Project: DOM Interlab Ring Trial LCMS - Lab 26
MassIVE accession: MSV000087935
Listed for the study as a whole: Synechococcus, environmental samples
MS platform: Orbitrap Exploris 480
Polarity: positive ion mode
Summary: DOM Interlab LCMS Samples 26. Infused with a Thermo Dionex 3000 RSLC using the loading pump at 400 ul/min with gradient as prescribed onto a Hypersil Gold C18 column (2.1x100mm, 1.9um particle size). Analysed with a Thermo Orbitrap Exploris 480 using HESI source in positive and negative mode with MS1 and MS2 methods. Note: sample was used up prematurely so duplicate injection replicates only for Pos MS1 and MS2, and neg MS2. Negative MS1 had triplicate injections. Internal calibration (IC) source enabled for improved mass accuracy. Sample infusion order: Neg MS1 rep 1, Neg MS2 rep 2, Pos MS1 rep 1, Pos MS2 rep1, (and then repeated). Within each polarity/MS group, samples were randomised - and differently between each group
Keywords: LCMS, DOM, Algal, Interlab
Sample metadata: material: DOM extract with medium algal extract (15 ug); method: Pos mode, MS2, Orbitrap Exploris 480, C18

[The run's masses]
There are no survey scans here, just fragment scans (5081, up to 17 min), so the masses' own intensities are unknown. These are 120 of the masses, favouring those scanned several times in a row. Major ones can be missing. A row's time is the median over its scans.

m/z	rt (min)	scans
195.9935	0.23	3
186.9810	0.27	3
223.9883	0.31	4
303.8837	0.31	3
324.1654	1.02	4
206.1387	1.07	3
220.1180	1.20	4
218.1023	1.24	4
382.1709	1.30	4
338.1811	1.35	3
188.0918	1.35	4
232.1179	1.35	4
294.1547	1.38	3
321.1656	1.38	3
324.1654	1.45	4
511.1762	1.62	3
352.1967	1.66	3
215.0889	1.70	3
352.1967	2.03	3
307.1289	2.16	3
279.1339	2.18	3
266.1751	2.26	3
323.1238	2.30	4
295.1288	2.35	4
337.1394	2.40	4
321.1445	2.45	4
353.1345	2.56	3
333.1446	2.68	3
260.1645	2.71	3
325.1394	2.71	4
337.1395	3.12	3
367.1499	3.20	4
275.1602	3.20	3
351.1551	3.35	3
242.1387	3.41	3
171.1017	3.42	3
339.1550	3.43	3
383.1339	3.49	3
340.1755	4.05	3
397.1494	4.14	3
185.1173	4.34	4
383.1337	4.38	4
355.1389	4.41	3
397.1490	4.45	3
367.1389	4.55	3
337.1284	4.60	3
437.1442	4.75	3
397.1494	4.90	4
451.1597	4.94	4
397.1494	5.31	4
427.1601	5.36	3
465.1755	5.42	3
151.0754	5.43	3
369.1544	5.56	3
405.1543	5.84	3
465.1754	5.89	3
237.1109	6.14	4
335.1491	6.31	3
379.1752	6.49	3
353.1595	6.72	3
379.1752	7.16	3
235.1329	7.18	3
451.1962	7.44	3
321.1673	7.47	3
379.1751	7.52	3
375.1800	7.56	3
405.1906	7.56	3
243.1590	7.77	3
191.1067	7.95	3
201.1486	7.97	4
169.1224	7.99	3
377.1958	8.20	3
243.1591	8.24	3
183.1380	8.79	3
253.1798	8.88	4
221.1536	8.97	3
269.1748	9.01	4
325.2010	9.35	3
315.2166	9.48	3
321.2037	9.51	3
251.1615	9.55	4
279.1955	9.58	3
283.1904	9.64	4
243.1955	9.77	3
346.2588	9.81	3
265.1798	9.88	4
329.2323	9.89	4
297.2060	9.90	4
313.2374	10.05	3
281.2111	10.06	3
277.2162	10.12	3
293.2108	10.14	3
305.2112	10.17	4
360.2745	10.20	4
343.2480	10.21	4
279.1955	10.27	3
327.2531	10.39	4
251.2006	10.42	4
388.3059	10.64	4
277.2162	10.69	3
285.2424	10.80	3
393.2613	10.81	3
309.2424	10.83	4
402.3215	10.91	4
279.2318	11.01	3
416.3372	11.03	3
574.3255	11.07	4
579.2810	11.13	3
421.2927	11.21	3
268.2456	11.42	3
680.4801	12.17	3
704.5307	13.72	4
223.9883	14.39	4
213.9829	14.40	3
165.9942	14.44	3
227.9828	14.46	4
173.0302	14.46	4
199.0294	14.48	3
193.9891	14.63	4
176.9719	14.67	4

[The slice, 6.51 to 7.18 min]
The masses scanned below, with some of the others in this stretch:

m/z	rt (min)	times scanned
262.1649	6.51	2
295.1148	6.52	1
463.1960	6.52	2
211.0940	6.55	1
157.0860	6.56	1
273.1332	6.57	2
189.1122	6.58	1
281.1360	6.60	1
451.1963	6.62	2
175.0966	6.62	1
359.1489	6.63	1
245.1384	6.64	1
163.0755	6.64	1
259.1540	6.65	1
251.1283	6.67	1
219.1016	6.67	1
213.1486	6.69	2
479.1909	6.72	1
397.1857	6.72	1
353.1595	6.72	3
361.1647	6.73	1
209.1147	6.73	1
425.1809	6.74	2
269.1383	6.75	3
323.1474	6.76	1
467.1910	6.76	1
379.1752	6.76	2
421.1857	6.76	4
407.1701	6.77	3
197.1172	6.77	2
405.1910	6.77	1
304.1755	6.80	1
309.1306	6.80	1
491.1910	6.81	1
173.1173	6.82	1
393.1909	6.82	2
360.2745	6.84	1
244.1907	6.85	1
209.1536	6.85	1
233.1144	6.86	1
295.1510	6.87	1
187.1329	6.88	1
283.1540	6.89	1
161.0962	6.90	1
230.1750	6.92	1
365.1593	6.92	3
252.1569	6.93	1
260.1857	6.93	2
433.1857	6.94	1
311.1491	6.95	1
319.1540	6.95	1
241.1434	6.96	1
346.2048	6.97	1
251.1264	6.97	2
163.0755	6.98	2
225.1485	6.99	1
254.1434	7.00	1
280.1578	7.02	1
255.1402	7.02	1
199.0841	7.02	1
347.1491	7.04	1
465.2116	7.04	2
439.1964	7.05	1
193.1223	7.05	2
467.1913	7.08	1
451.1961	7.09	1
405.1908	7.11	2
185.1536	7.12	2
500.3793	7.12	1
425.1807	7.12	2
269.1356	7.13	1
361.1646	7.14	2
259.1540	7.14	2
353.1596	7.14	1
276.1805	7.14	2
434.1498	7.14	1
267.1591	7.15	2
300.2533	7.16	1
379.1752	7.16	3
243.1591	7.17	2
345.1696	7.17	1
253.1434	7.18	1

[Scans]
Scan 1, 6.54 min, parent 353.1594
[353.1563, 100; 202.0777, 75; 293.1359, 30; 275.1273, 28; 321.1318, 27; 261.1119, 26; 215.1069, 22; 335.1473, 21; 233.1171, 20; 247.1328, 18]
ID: No confident formula. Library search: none.

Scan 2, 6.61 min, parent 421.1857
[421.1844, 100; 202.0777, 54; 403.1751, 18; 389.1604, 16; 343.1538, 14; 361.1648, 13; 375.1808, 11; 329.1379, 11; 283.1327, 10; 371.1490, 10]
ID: Ion C22H29O8+, likely [M+H]+ of C22H28O8; structure open.
Peak assignments:
  283.1327 C18H19O3+
  329.1379 C19H21O5+ (C3H8O3 lost)
  343.1538 C20H23O5+ (C2H6O3 lost)
  361.1648 C20H25O6+ (C2H4O2 lost)
  371.1490 C21H23O6+
  375.1808 C21H27O6+ (CH2O2 lost)
  389.1604 C21H25O7+ (CH4O lost)
  403.1751 C22H27O7+ (H2O lost)
  421.1844 C22H29O8+ precursor

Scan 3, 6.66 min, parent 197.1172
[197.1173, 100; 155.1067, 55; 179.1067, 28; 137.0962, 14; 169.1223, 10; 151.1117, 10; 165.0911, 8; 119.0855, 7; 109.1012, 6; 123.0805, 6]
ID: Ion formula C11H17O3+; adduct and structure open.
Peak assignments:
  109.1012 C8H13+ (C3H4O3 lost)
  119.0855 C9H11+ (C2H6O3 lost)
  123.0805 C8H11O+ (C3H6O2 lost)
  137.0962 C9H13O+ (C2H4O2 lost)
  151.1117 C10H15O+ (CH2O2 lost)
  155.1067 C9H15O2+ (C2H2O lost)
  165.0911 C10H13O2+ (CH4O lost)
  169.1223 C10H17O2+ (CO lost)
  179.1067 C11H15O2+ (H2O lost)
  197.1173 C11H17O3+ precursor

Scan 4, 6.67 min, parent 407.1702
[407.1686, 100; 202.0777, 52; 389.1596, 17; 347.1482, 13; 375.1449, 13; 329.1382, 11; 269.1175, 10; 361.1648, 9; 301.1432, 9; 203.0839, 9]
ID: Ion C21H27O8+, likely [M+H]+ of C21H26O8; structure open.
Peak assignments:
  269.1175 C17H17O3+
  301.1432 C18H21O4+
  329.1382 C19H21O5+ (C2H6O3 lost)
  347.1482 C19H23O6+ (C2H4O2 lost)
  361.1648 C20H25O6+ (CH2O2 lost)
  375.1449 C20H23O7+ (CH4O lost)
  389.1596 C21H25O7+ (H2O lost)
  407.1686 C21H27O8+ precursor

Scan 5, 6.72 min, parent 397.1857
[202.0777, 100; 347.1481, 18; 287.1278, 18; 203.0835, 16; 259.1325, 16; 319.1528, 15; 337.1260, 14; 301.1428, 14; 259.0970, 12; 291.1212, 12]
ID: Ion C20H29O8+, likely [M+H]+ of C20H28O8; structure open.
Peak assignments:
  259.1325 C16H19O3+
  287.1278 C17H19O4+
  301.1428 C18H21O4+
  347.1481 C19H23O6+

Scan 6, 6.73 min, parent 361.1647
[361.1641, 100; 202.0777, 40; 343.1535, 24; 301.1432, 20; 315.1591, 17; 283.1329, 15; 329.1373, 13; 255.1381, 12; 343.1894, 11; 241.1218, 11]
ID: Ion formula C20H25O6+; adduct and structure open. May be an in-source fragment.
Peak assignments:
  241.1218 C16H17O2+
  255.1381 C17H19O2+
  283.1329 C18H19O3+ (C2H6O3 lost)
  301.1432 C18H21O4+ (C2H4O2 lost)
  315.1591 C19H23O4+ (CH2O2 lost)
  329.1373 C19H21O5+ (CH4O lost)
  343.1535 C20H23O5+ (H2O lost)
  361.1641 C20H25O6+ precursor

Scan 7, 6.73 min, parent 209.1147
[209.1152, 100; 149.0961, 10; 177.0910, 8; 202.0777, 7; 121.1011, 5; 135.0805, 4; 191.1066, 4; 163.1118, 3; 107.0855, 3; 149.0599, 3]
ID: Ion C10H18NaO3+, likely [M+Na]+ of C10H18O3; structure open.

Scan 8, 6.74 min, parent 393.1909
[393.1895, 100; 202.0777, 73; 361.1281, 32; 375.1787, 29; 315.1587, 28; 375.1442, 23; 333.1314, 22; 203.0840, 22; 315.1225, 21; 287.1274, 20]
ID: Ion C21H29O7+, likely [M+H]+ of C21H28O7; structure open.
Peak assignments:
  287.1274 C17H19O4+
  315.1225 C18H19O5+
  315.1587 C19H23O4+ (C2H6O3 lost)
  393.1895 C21H29O7+ precursor

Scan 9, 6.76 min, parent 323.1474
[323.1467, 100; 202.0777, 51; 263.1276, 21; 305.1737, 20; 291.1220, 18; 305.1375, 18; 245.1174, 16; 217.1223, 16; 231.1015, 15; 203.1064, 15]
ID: Neutral losses: H2O to 305.1375, CH4O to 291.1220. No confident formula. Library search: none.

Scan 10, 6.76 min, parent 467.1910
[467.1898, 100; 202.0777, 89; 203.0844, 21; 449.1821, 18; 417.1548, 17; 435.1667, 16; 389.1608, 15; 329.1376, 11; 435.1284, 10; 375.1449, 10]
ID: Best ion formula, uncertain: C23H31O10+.
Peak assignments:
  329.1376 C19H21O5+
  375.1449 C20H23O7+ (C3H8O3 lost)
  417.1548 C22H25O8+
  467.1898 C23H31O10+ precursor

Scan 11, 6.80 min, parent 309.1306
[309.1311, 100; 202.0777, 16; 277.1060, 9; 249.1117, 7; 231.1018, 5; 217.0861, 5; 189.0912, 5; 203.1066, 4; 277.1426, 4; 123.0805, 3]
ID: Ion C14H22NaO6+, likely [M+Na]+ of C14H22O6; structure open. This ion alone may not settle the call.
Peak assignments:
  123.0805 C8H11O+
  189.0912 C12H13O2+
  203.1066 C13H15O2+
  217.0861 C13H13O3+
  231.1018 C14H15O3+
  249.1117 C14H17O4+
  309.1311 C14H22NaO6+ precursor

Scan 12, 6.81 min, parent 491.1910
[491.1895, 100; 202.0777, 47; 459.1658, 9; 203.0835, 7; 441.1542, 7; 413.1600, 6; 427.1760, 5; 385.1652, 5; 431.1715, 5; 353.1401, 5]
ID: Best ion formula, uncertain: C25H31O10+.
Peak assignments:
  385.1652 C22H25O6+
  413.1600 C23H25O7+ (C2H6O3 lost)
  427.1760 C24H27O7+ (CH2O2 + H2O lost)
  441.1542 C24H25O8+
  459.1658 C24H27O9+ (CH4O lost)
  491.1895 C25H31O10+ precursor

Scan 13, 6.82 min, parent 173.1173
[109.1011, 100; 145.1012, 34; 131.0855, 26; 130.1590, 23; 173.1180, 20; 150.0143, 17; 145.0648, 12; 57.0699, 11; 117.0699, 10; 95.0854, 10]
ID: Best ion formula, uncertain: C9H17O3+. May be an in-source fragment.
Peak assignments:
  57.0699 C4H9+
  95.0854 C7H11+ (C2H6O3 lost)
  109.1011 C8H13+ (CH2O2 + H2O lost)
  173.1180 C9H17O3+ precursor

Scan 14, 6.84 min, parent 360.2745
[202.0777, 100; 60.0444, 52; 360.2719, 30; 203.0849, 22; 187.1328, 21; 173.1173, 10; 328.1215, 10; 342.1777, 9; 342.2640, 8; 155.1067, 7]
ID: Ion formula C19H38NO5+; adduct and structure open. A better scan would help confirm this.

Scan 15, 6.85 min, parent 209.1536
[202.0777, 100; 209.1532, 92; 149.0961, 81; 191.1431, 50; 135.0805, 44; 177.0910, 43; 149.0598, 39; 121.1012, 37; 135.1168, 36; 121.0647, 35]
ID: Ion C13H21O2+, likely [M+H]+ of C13H20O2; structure open.
Peak assignments:
  121.0647 C8H9O+ (C5H12O lost)
  121.1012 C9H13+ (C4H8O2 lost)
  135.0805 C9H11O+ (C4H10O lost)
  135.1168 C10H15+ (C3H6O2 lost)
  149.0961 C10H13O+ (C3H8O lost)
  191.1431 C13H19O+ (H2O lost)
  209.1532 C13H21O2+ precursor

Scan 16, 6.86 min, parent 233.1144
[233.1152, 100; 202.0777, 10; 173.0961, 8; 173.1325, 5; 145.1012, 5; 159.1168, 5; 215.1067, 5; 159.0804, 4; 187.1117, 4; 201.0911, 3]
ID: Best ion formula, uncertain: C12H18NaO3+. This ion alone may not settle the call.

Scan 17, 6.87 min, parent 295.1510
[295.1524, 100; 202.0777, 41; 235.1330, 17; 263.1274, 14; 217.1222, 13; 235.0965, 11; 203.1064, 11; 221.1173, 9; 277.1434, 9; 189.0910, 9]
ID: No confident formula. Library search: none.

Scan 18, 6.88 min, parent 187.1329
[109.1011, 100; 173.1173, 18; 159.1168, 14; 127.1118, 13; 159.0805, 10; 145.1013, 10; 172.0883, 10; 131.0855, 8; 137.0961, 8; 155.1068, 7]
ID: Ion C10H19O3+, likely [M+H]+ of C10H18O3; structure open.
Peak assignments:
  109.1011 C8H13+ (C2H6O3 lost)
  127.1118 C8H15O+ (C2H4O2 lost)
  137.0961 C9H13O+
  155.1068 C9H15O2+ (CH4O lost)
  173.1173 C9H17O3+ (CH2 lost)

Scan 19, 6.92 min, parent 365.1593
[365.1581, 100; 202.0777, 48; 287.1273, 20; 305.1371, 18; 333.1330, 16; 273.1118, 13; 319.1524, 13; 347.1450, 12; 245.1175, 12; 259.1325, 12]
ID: Ion C19H25O7+, likely [M+H]+ of C19H24O7; structure open.
Peak assignments:
  245.1175 C15H17O3+
  259.1325 C16H19O3+
  273.1118 C16H17O4+ (C3H8O3 lost)
  287.1273 C17H19O4+ (C2H6O3 lost)
  333.1330 C18H21O6+ (CH4O lost)
  365.1581 C19H25O7+ precursor

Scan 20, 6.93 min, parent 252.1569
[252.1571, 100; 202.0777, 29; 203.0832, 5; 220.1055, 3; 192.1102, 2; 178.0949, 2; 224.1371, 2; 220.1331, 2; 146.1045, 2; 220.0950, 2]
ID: Ion formula C12H23NNaO3+; adduct and structure open. This ion alone may not settle the call.

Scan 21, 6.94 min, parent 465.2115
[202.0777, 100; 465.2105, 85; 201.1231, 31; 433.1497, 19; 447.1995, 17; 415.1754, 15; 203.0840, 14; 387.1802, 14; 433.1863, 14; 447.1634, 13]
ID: Best ion formula, uncertain: C24H33O9+. A better scan would help confirm this.
Peak assignments:
  387.1802 C22H27O6+ (C2H6O3 lost)
  415.1754 C23H27O7+
  433.1863 C23H29O8+ (CH4O lost)
  465.2105 C24H33O9+ precursor

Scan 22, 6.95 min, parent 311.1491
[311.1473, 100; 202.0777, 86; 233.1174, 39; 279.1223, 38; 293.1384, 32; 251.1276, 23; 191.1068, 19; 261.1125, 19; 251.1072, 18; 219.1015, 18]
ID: Ion formula C16H23O6+; adduct and structure open.
Peak assignments:
  191.1068 C12H15O2+
  219.1015 C13H15O3+ (C3H8O3 lost)
  233.1174 C14H17O3+ (C2H6O3 lost)
  251.1276 C14H19O4+ (C2H4O2 lost)
  261.1125 C15H17O4+
  279.1223 C15H19O5+ (CH4O lost)
  293.1384 C16H21O5+ (H2O lost)
  311.1473 C16H23O6+ precursor

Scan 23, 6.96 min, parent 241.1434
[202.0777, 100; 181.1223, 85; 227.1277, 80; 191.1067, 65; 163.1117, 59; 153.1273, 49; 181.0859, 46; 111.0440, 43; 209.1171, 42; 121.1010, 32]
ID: Ion C13H21O4+, likely [M+H]+ of C13H20O4; structure open.
Peak assignments:
  111.0440 C6H7O2+
  121.1010 C9H13+
  153.1273 C10H17O+ (C3H4O3 lost)
  163.1117 C11H15O+ (C2H6O3 lost)
  181.0859 C10H13O3+ (C3H8O lost)
  181.1223 C11H17O2+ (C2H4O2 lost)
  191.1067 C12H15O2+
  209.1171 C12H17O3+ (CH4O lost)
  227.1277 C12H19O4+ (CH2 lost)

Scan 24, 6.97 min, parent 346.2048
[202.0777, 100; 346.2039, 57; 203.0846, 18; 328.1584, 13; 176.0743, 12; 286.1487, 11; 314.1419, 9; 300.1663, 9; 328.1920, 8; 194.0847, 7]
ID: Best ion formula, uncertain: C17H32NO4S+. A better scan would help confirm this.

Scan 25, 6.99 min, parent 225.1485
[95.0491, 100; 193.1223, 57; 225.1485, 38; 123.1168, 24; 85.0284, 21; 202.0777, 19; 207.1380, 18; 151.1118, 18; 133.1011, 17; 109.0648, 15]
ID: Ion C13H21O3+, likely [M+H]+ of C13H20O3; structure open.
Peak assignments:
  85.0284 C4H5O2+
  95.0491 C6H7O+
  109.0648 C7H9O+
  123.1168 C9H15+
  133.1011 C10H13+ (C3H8O3 lost)
  151.1118 C10H15O+ (C3H6O2 lost)
  193.1223 C12H17O2+ (CH4O lost)
  207.1380 C13H19O2+ (H2O lost)
  225.1485 C13H21O3+ precursor

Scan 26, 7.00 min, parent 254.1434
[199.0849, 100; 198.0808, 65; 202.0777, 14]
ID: Tentatively Irgarol, CSc1nc(NC2CC2)nc(NC(C)(C)C)n1 (C11H19N5S, [M+H]+). Much of the strong signal is not assigned to this ion.

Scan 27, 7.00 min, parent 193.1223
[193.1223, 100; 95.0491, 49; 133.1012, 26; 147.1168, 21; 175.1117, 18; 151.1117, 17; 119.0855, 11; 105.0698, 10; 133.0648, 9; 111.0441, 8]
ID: Ion formula C12H17O2+; adduct and structure open.
Peak assignments:
  95.0491 C6H7O+ (C6H10O lost)
  105.0698 C8H9+ (C4H8O2 lost)
  111.0441 C6H7O2+ (C6H10 lost)
  119.0855 C9H11+ (C3H6O2 lost)
  133.0648 C9H9O+ (C3H8O lost)
  133.1012 C10H13+ (C2H4O2 lost)
  147.1168 C11H15+ (CH2O2 lost)
  151.1117 C10H15O+ (C2H2O lost)
  175.1117 C12H15O+ (H2O lost)
  193.1223 C12H17O2+ precursor

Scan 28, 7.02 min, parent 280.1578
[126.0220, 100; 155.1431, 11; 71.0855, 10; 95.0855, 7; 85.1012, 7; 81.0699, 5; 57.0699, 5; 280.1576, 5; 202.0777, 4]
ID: Ion C12H26NO4S+, likely [M+H]+ of C12H25NO4S; structure open. Likely class: Fatty Acyls.
Peak assignments:
  57.0699 C4H9+
  71.0855 C5H11+
  81.0699 C6H9+
  85.1012 C6H13+
  95.0855 C7H11+
  126.0220 C2H8NO3S+
  155.1431 C10H19O+
  280.1576 C12H26NO4S+ precursor

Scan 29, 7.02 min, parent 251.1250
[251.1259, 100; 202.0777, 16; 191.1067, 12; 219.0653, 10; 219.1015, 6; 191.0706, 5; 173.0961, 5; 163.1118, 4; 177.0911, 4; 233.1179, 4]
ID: Best ion formula, uncertain: C12H20NaO4+. This ion alone may not settle the call.

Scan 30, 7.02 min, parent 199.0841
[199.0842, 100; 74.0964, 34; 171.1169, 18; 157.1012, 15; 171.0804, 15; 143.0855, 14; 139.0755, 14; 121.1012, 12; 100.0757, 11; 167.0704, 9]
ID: Fragments with one fitting formula: 167.0704 C9H11O3+, 139.0755 C8H11O2+, 100.0757 C5H10NO+, 74.0964 C4H12N+. No confident formula. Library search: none.

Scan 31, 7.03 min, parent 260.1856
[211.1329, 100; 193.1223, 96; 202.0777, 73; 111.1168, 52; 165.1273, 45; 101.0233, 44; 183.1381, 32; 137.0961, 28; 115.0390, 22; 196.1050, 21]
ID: Ion C13H26NO4+, likely [M+NH4]+ of C13H22O4; structure open.
Peak assignments:
  101.0233 C4H5O3+
  111.1168 C8H15+
  115.0390 C5H7O3+
  137.0961 C9H13O+
  165.1273 C11H17O+
  183.1381 C11H19O2+ (C2H7NO2 lost)
  193.1223 C12H17O2+
  211.1329 C12H19O3+

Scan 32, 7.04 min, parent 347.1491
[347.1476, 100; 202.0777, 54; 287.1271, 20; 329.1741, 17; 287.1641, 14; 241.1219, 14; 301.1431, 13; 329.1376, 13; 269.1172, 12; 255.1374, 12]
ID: Ion formula C19H23O6+; adduct and structure open.
Peak assignments:
  241.1219 C16H17O2+
  255.1374 C17H19O2+ (C2H4O4 lost)
  269.1172 C17H17O3+ (C2H6O3 lost)
  287.1271 C17H19O4+ (C2H4O2 lost)
  301.1431 C18H21O4+ (CH2O2 lost)
  329.1376 C19H21O5+ (H2O lost)
  347.1476 C19H23O6+ precursor

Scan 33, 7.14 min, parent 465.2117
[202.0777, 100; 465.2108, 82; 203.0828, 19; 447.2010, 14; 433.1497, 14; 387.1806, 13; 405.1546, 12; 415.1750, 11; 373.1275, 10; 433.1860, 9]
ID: Best ion formula, uncertain: C24H33O9+. This ion alone may not settle the call.
Peak assignments:
  387.1806 C22H27O6+ (C2H6O3 lost)
  405.1546 C21H25O8+ (C3H8O lost)
  415.1750 C23H27O7+
  433.1860 C23H29O8+ (CH4O lost)
  447.2010 C24H31O8+ (H2O lost)
  465.2108 C24H33O9+ precursor

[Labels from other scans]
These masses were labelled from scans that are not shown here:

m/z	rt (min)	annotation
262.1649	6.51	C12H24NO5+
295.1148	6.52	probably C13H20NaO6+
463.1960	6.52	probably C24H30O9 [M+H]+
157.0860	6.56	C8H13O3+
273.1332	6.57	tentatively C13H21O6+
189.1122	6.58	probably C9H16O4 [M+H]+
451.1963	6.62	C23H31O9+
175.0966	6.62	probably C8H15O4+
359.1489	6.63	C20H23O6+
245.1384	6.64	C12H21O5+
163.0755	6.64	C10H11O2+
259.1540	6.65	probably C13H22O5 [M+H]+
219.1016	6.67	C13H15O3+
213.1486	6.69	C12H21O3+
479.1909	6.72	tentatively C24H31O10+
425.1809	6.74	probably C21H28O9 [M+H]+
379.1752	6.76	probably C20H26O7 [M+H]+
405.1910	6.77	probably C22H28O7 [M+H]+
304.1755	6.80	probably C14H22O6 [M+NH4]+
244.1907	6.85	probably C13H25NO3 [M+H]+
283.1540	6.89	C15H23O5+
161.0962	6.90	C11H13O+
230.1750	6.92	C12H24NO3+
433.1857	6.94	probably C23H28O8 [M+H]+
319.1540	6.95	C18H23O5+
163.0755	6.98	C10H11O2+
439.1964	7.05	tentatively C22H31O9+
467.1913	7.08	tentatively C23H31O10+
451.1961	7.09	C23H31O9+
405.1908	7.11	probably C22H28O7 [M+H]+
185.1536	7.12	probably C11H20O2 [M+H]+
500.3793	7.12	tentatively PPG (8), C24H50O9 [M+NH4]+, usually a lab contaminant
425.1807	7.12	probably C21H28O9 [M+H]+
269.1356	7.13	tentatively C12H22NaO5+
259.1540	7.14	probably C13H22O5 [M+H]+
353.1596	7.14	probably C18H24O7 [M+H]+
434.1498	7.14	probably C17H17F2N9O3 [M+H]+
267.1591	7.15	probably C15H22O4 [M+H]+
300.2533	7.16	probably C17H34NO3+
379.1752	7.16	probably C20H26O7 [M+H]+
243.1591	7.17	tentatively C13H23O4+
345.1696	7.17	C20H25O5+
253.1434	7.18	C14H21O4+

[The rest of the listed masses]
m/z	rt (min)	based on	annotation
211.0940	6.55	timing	probably [M+Na]+ of the molecule that gives 189.1122 (C9H16O4)
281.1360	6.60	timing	probably [M+Na]+ of the molecule that gives 259.1540 (C13H22O5)
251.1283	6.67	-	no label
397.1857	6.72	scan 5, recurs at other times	probably C20H28O8 [M+H]+ (perhaps background, or a peak's tail)
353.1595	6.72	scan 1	no label
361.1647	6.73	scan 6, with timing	probably [M+H-H2O]+ of the molecule that gives 379.1752 (C20H26O7)
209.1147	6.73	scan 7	probably C10H18O3 [M+Na]+
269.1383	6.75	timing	probably [M+H-H2O]+ of the molecule that gives 304.1755 (C14H22O6)
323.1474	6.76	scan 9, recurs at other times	no label (perhaps background, or a peak's tail)
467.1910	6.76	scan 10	tentatively C23H31O10+
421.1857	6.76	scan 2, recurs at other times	probably C22H28O8 [M+H]+ (perhaps background, or a peak's tail)
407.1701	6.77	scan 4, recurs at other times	probably C21H26O8 [M+H]+ (perhaps background, or a peak's tail)
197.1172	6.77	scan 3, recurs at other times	C11H17O3+ (perhaps background, or a peak's tail)
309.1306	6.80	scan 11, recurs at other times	probably C14H22O6 [M+Na]+ (perhaps background, or a peak's tail)
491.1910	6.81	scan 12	tentatively C25H31O10+
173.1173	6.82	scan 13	tentatively C9H17O3+
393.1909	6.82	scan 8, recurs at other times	probably C21H28O7 [M+H]+ (perhaps background, or a peak's tail)
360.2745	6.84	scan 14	probably C19H38NO5+
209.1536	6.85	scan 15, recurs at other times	probably C13H20O2 [M+H]+ (perhaps background, or a peak's tail)
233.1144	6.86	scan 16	tentatively C12H18NaO3+
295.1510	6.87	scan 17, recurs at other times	no label (perhaps background, or a peak's tail)
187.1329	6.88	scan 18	probably C10H18O3 [M+H]+
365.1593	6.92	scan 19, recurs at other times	probably C19H24O7 [M+H]+ (perhaps background, or a peak's tail)
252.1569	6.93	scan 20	probably C12H23NNaO3+
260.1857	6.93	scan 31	probably C13H22O4 [M+NH4]+
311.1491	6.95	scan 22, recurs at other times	C16H23O6+ (perhaps background, or a peak's tail)
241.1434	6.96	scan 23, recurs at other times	probably C13H20O4 [M+H]+ (perhaps background, or a peak's tail)
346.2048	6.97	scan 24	tentatively C17H32NO4S+
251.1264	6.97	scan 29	tentatively C12H20NaO4+
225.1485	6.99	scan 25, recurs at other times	probably C13H20O3 [M+H]+ (perhaps background, or a peak's tail)
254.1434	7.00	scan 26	tentatively Irgarol, C11H19N5S [M+H]+ (the spectrum may be mixed)
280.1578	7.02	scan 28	probably C12H25NO4S [M+H]+
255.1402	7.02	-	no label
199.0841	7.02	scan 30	no label
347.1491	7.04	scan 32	C19H23O6+
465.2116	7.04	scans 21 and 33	tentatively C24H33O9+
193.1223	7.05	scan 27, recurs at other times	C12H17O2+ (perhaps background, or a peak's tail)
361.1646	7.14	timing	probably [M+H-H2O]+ of the molecule that gives 379.1752 (C20H26O7)
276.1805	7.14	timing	probably [M+NH4]+ of the molecule that gives 259.1540 (C13H22O5)

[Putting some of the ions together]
- At 6.58 min, 2 masses probably come from one molecule, C9H16O4: 189.1122 [M+H]+ and 211.0940 [M+Na]+.
- At 6.65 min, 2 masses probably come from one molecule, C13H22O5: 259.1540 [M+H]+ and 281.1360 [M+Na]+.
- At 6.76 min, 2 masses probably come from one molecule, C20H26O7: 379.1752 [M+H]+ and 361.1647 [M+H-H2O]+.
- At 6.80 min, 2 masses probably come from one molecule, C14H22O6: 304.1755 [M+NH4]+ and 269.1383 [M+H-H2O]+.
- At 7.14 min, 2 masses probably come from one molecule, C13H22O5: 259.1540 [M+H]+ and 276.1805 [M+NH4]+.
- At 7.16 min, 2 masses probably come from one molecule, C20H26O7: 379.1752 [M+H]+ and 361.1646 [M+H-H2O]+.